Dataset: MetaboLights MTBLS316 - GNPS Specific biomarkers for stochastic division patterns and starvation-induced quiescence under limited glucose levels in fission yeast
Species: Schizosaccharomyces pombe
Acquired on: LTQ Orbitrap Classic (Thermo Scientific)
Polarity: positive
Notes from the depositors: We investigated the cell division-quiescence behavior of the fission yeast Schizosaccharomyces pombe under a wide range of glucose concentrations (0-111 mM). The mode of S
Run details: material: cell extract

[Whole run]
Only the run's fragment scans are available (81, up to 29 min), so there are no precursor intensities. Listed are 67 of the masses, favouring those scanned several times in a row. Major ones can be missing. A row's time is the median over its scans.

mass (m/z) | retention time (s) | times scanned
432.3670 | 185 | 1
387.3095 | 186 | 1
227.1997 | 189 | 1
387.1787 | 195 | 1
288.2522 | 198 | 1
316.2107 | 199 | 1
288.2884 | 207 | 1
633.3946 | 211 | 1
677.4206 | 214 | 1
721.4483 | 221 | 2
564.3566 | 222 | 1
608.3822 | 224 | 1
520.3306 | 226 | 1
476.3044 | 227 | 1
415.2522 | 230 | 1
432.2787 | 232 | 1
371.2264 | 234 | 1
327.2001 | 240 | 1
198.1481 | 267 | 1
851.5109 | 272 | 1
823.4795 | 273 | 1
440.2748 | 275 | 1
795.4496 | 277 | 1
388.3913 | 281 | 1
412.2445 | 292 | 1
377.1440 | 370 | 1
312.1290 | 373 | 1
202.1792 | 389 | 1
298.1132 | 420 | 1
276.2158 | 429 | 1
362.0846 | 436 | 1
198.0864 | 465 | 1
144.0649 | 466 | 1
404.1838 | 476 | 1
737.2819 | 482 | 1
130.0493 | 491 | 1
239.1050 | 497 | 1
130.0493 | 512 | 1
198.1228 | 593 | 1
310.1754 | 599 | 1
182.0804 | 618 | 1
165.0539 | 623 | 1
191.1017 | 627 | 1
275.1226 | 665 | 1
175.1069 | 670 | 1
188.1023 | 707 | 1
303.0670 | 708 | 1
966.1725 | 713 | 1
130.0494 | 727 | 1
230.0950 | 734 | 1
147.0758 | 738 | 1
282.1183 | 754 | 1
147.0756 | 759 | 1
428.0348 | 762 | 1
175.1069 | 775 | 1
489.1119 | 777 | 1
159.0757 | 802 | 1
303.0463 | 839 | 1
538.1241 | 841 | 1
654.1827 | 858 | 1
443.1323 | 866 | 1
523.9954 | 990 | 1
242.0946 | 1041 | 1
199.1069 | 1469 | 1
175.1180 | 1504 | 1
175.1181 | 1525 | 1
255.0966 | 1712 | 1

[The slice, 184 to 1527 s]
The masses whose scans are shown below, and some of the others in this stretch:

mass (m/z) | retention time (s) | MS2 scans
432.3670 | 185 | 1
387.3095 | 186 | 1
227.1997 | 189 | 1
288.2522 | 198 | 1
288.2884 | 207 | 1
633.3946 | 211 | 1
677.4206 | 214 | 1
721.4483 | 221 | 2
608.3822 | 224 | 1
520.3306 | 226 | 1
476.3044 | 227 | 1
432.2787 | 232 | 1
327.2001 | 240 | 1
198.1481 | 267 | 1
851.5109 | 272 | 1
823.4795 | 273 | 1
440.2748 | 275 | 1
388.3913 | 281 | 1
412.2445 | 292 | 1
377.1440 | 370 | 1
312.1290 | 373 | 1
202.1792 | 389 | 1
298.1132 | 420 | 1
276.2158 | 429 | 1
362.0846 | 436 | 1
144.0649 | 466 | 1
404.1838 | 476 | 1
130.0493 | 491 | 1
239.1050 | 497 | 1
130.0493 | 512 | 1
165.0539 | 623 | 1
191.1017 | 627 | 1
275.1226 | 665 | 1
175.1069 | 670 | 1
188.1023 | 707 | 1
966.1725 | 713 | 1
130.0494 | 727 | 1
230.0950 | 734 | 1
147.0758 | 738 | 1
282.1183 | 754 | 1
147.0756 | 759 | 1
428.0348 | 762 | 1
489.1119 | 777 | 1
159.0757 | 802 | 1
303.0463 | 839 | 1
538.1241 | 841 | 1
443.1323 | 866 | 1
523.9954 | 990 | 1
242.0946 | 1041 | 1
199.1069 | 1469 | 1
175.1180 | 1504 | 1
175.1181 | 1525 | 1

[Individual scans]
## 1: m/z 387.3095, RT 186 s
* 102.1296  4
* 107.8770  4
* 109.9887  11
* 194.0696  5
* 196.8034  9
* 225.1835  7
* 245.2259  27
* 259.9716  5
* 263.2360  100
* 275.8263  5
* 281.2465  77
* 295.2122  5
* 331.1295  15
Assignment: Candidate ion formulas, none certain: C23H39N4O+, score 0.35.

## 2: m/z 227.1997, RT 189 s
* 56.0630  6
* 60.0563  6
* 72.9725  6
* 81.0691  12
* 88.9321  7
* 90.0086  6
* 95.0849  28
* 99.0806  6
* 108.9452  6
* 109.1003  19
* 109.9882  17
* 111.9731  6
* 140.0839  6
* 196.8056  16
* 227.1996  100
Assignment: Best ion formula, uncertain: C14H27O2+.

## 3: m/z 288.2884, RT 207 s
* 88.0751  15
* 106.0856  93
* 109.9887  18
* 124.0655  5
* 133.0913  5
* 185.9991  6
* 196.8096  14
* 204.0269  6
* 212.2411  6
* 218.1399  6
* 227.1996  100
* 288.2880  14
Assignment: Fragments with one fitting formula: 106.0856 C4H12NO2+, 88.0751 C4H10NO+.

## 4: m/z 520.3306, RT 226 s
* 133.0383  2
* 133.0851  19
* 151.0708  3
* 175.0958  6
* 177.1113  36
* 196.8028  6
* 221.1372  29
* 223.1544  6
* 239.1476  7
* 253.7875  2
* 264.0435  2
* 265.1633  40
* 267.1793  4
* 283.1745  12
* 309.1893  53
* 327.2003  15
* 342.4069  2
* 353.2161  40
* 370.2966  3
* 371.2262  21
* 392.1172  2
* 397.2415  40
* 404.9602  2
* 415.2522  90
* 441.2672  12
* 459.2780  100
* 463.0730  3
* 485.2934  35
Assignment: Losses from the precursor: H2O + NH3 to 485.2934. Tentatively undecaethylene glycol, OCCOCCOCCOCCOCCOCCOCCOCCOCCOCCOCCO (C22H46O12, [M+NH4]+). Estimated probability 0.65. Likely class: Organooxygen compounds.
Structure candidates for C22H46O12 [M+NH4]+, most likely first: undecaethylene glycol, OCCOCCOCCOCCOCCOCCOCCOCCOCCOCCOCCO, p=0.65 | something else, p=0.35

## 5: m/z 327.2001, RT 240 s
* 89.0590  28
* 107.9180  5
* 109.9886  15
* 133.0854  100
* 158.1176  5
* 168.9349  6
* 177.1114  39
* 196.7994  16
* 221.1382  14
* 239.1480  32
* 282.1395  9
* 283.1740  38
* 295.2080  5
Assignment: C14H30O8, seen as [M+H]+; assigned to heptaethylene glycol, OCCOCCOCCOCCOCCOCCOCCO. Estimated probability 0.91.
Structure candidates for C14H30O8 [M+H]+, most likely first: heptaethylene glycol, OCCOCCOCCOCCOCCOCCOCCO, p=0.91 | something else, p=0.09

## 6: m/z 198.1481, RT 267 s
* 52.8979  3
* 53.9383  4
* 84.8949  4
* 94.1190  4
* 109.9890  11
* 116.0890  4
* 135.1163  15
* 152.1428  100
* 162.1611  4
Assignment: The ion is C11H20NO2+. Estimated probability 0.99. Likely class: Carboxylic acids and derivatives.

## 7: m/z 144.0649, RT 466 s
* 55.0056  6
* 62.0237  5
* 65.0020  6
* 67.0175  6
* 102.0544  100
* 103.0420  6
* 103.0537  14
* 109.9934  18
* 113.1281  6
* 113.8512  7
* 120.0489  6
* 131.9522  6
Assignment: C6H10NO3+; most likely C6H9NO3 as [M+H]+. No structure assigned. Estimated probability 0.90.
Structure candidates for C6H9NO3 [M+H]+, most likely first: Methyl 2-acetamidoacrylate, C=C(NC(C)=O)C(=O)OC, p=0.13 | 2-Hydroxymethylclavam, O=C1CC2OC(CO)CN12, p=0.03 | something else, p=0.84

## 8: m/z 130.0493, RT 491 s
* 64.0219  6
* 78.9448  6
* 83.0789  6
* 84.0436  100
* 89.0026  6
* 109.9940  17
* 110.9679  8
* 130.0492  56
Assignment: C5H8NO3+; most likely C5H7NO3 as [M+H]+. No structure assigned. Estimated probability 0.98.
Structure candidates for C5H7NO3 [M+H]+, most likely first: Pyroglutamic acid, O=C1CCC(C(=O)O)N1, p=0.15 | something else, p=0.85

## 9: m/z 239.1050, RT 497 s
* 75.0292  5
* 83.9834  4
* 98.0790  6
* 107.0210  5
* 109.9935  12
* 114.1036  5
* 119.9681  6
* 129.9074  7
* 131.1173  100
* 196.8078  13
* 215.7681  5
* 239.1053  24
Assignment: Tentatively 4-(2-Hydroxyethyl)-1-piperazineethanesulfonic acid, O=S(=O)(O)CCN1CCN(CCO)CC1 (C8H18N2O4S, [M+H]+). Estimated probability 0.64. Likely class: Diazinanes.
Structure candidates for C8H18N2O4S [M+H]+, most likely first: 4-(2-Hydroxyethyl)-1-piperazineethanesulfonic acid, O=S(=O)(O)CCN1CCN(CCO)CC1, p=0.64 | something else, p=0.36

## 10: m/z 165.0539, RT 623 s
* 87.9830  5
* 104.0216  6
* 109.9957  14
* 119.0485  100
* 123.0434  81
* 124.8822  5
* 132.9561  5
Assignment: The ion is C9H9O3+. Estimated probability 0.96.

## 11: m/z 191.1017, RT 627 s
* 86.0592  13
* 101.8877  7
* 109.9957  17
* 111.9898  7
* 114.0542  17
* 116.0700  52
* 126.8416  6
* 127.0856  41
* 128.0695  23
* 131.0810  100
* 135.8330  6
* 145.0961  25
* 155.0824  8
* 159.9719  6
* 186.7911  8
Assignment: C7H15N2O4+; most likely C7H14N2O4 as [M+H]+. No structure assigned. Estimated probability 0.97. Likely class: Carboxylic acids and derivatives.

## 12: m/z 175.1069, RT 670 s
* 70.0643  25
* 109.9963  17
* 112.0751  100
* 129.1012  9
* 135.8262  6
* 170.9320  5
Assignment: C7H15N2O3+; most likely C7H14N2O3 as [M+H]+. No structure assigned. Estimated probability 0.95. Likely class: Carboxylic acids and derivatives.
Structure candidates for C7H14N2O3 [M+H]+, most likely first: N-epsilon-Formyl-L-lysine, NC(CCCCNC=O)C(=O)O, p=0.12 | something else, p=0.88

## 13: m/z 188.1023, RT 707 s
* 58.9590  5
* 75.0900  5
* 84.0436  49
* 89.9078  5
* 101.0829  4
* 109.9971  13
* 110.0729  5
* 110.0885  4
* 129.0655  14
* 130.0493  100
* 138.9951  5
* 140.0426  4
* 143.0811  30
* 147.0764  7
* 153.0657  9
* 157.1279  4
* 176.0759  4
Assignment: C7H14N3O3+; most likely C7H13N3O3 as [M+H]+. No structure assigned. Estimated probability 0.92. Likely class: Carboxylic acids and derivatives.
Structure candidates for C7H13N3O3 [M+H]+, most likely first: CC(=N)NC(=O)CCC(N)C(=O)O (in silico), p=0.11 | C=C(N)NC(CCC(N)=O)C(=O)O (in silico), p=0.06 | something else, p=0.83

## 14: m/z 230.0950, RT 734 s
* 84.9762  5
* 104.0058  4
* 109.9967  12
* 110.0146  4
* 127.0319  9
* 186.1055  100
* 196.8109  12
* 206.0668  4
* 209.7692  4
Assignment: The ion is C9H16N3O2S+. Estimated probability 0.96.

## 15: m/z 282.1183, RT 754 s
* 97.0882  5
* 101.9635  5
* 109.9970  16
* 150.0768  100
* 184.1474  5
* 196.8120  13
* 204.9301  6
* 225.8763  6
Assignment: The ion is C11H16N5O4+. Estimated probability 0.93.

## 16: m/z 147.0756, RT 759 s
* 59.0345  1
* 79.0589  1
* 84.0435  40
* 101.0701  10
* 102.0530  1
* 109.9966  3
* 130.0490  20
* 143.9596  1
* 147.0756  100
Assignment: C5H10N2O3, seen as [M+H]+; assigned to Glutamine, NC(=O)CCC(N)C(=O)O. Estimated probability 0.91. Likely class: Carboxylic acids and derivatives.
Structure candidates for C5H10N2O3 [M+H]+, most likely first: Glutamine, NC(=O)CCC(N)C(=O)O, p=0.91 | something else, p=0.09

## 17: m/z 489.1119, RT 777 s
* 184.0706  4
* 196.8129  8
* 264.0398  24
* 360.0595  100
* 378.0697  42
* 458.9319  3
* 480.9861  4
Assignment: The ion is C14H27N4O11P2+. Estimated probability 1.00. Likely class: Pyrimidine nucleotides.

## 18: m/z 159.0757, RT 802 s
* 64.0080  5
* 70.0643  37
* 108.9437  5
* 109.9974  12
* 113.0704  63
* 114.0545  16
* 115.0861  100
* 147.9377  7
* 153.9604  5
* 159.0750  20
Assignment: C6H11N2O3+; most likely C6H10N2O3 as [M+H]+. No structure assigned. Estimated probability 0.87. Likely class: Carboxylic acids and derivatives.
Structure candidates for C6H10N2O3 [M+H]+, most likely first: 3-amino-2-oxopiperidine-1-carboxylic acid, NC1CCCN(C(=O)O)C1=O, p=0.09 | 2-oxo-1,3-diazepane-4-carboxylic acid, O=C1NCCCC(C(=O)O)N1, p=0.05 | something else, p=0.86

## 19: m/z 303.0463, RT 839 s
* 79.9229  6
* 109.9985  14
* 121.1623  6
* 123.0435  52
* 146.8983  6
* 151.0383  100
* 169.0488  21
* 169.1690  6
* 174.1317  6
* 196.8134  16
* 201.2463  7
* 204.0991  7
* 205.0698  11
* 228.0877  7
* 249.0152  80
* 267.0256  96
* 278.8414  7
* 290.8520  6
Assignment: C8H16O10P+; most likely C8H15O10P as [M+H]+. No structure assigned. Estimated probability 0.94.
Structure candidates for C8H15O10P [M+H]+, most likely first: O=C(O)CC1OC(COP(=O)(O)O)C(O)C(O)C1O, p=0.09 | O=C(O)C(=O)CC(O)CC(O)C(O)COP(=O)(O)O (in silico), p=0.04 | something else, p=0.87

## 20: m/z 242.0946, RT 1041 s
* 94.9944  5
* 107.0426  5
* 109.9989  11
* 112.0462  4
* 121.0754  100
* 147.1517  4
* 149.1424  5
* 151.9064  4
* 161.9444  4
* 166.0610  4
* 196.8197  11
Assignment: Fragments with one fitting formula: 121.0754 C7H9N2+. Candidate ion formulas, none certain: C10H16N3O2S+, score 0.30.

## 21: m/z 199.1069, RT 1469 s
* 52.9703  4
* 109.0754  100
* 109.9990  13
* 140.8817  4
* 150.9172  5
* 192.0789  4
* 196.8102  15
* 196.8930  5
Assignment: C9H15N2O3+; most likely C9H14N2O3 as [M+H]+. No structure assigned. Estimated probability 0.94.

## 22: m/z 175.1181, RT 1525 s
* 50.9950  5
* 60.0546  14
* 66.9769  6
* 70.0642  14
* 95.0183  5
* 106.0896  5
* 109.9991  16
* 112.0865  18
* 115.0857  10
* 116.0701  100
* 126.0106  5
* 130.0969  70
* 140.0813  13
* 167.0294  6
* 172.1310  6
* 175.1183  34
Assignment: Losses from the precursor: H2O + NH3 to 140.0813, CH3NO to 130.0969. Tentatively Arginine, NC(N)=NCCCC(N)C(=O)O (C6H14N4O2, [M+H]+). Estimated probability 0.57.
Structure candidates for C6H14N4O2 [M+H]+, most likely first: Arginine, NC(N)=NCCCC(N)C(=O)O, p=0.57 | [1-amino-4-(diaminomethylideneamino)butyl] formate, NC(N)=NCCCC(N)OC=O, p=0.04 | 3-amino-5-(diaminomethylideneamino)pentanoic acid, N=C(N)NCCC(N)CC(=O)O, p=0.03 | something else, p=0.36

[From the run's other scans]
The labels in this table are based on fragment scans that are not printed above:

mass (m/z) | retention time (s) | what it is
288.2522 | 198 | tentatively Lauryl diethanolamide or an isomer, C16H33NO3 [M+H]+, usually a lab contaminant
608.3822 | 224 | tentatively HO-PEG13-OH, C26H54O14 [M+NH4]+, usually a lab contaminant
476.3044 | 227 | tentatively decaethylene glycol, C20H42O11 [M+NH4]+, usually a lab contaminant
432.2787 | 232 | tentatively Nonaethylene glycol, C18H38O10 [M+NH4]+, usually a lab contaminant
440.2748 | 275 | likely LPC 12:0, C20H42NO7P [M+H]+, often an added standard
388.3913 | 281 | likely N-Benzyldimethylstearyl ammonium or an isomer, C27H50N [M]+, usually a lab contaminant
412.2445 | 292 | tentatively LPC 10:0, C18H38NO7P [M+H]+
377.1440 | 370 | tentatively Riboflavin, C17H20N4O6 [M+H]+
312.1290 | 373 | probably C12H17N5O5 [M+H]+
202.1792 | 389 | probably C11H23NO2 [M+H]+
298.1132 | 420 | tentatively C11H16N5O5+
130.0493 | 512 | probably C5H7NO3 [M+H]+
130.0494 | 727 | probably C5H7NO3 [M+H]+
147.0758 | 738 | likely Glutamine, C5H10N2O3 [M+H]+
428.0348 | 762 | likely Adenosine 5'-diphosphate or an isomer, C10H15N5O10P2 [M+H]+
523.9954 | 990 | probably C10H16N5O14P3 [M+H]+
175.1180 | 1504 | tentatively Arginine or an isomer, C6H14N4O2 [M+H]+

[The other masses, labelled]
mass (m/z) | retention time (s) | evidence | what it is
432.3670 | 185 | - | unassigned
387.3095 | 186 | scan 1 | unassigned
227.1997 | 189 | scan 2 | tentatively C14H27O2+
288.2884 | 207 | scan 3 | unassigned
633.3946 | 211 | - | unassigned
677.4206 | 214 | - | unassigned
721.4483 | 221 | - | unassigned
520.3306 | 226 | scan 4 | tentatively undecaethylene glycol, C22H46O12 [M+NH4]+, usually a lab contaminant
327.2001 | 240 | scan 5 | heptaethylene glycol, C14H30O8 [M+H]+, usually a lab contaminant
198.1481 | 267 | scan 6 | C11H20NO2+
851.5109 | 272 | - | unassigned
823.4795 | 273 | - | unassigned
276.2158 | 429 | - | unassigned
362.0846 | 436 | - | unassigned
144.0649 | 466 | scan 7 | probably C6H9NO3 [M+H]+
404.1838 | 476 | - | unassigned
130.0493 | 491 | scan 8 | probably C5H7NO3 [M+H]+
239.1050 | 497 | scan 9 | tentatively 4-(2-Hydroxyethyl)-1-piperazineethanesulfonic acid, C8H18N2O4S [M+H]+, usually a lab contaminant
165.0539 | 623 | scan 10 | C9H9O3+
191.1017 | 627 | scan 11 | probably C7H14N2O4 [M+H]+
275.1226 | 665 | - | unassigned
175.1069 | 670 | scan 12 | probably C7H14N2O3 [M+H]+
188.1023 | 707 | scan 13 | probably C7H13N3O3 [M+H]+
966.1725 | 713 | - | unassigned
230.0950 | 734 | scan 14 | C9H16N3O2S+
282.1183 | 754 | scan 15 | C11H16N5O4+
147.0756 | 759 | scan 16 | Glutamine, C5H10N2O3 [M+H]+
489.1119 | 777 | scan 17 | C14H27N4O11P2+
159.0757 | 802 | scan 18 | probably C6H10N2O3 [M+H]+
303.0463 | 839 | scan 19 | probably C8H15O10P [M+H]+
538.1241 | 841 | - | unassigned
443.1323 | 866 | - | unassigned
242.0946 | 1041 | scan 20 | unassigned
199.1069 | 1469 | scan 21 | probably C9H14N2O3 [M+H]+
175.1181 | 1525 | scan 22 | tentatively Arginine, C6H14N4O2 [M+H]+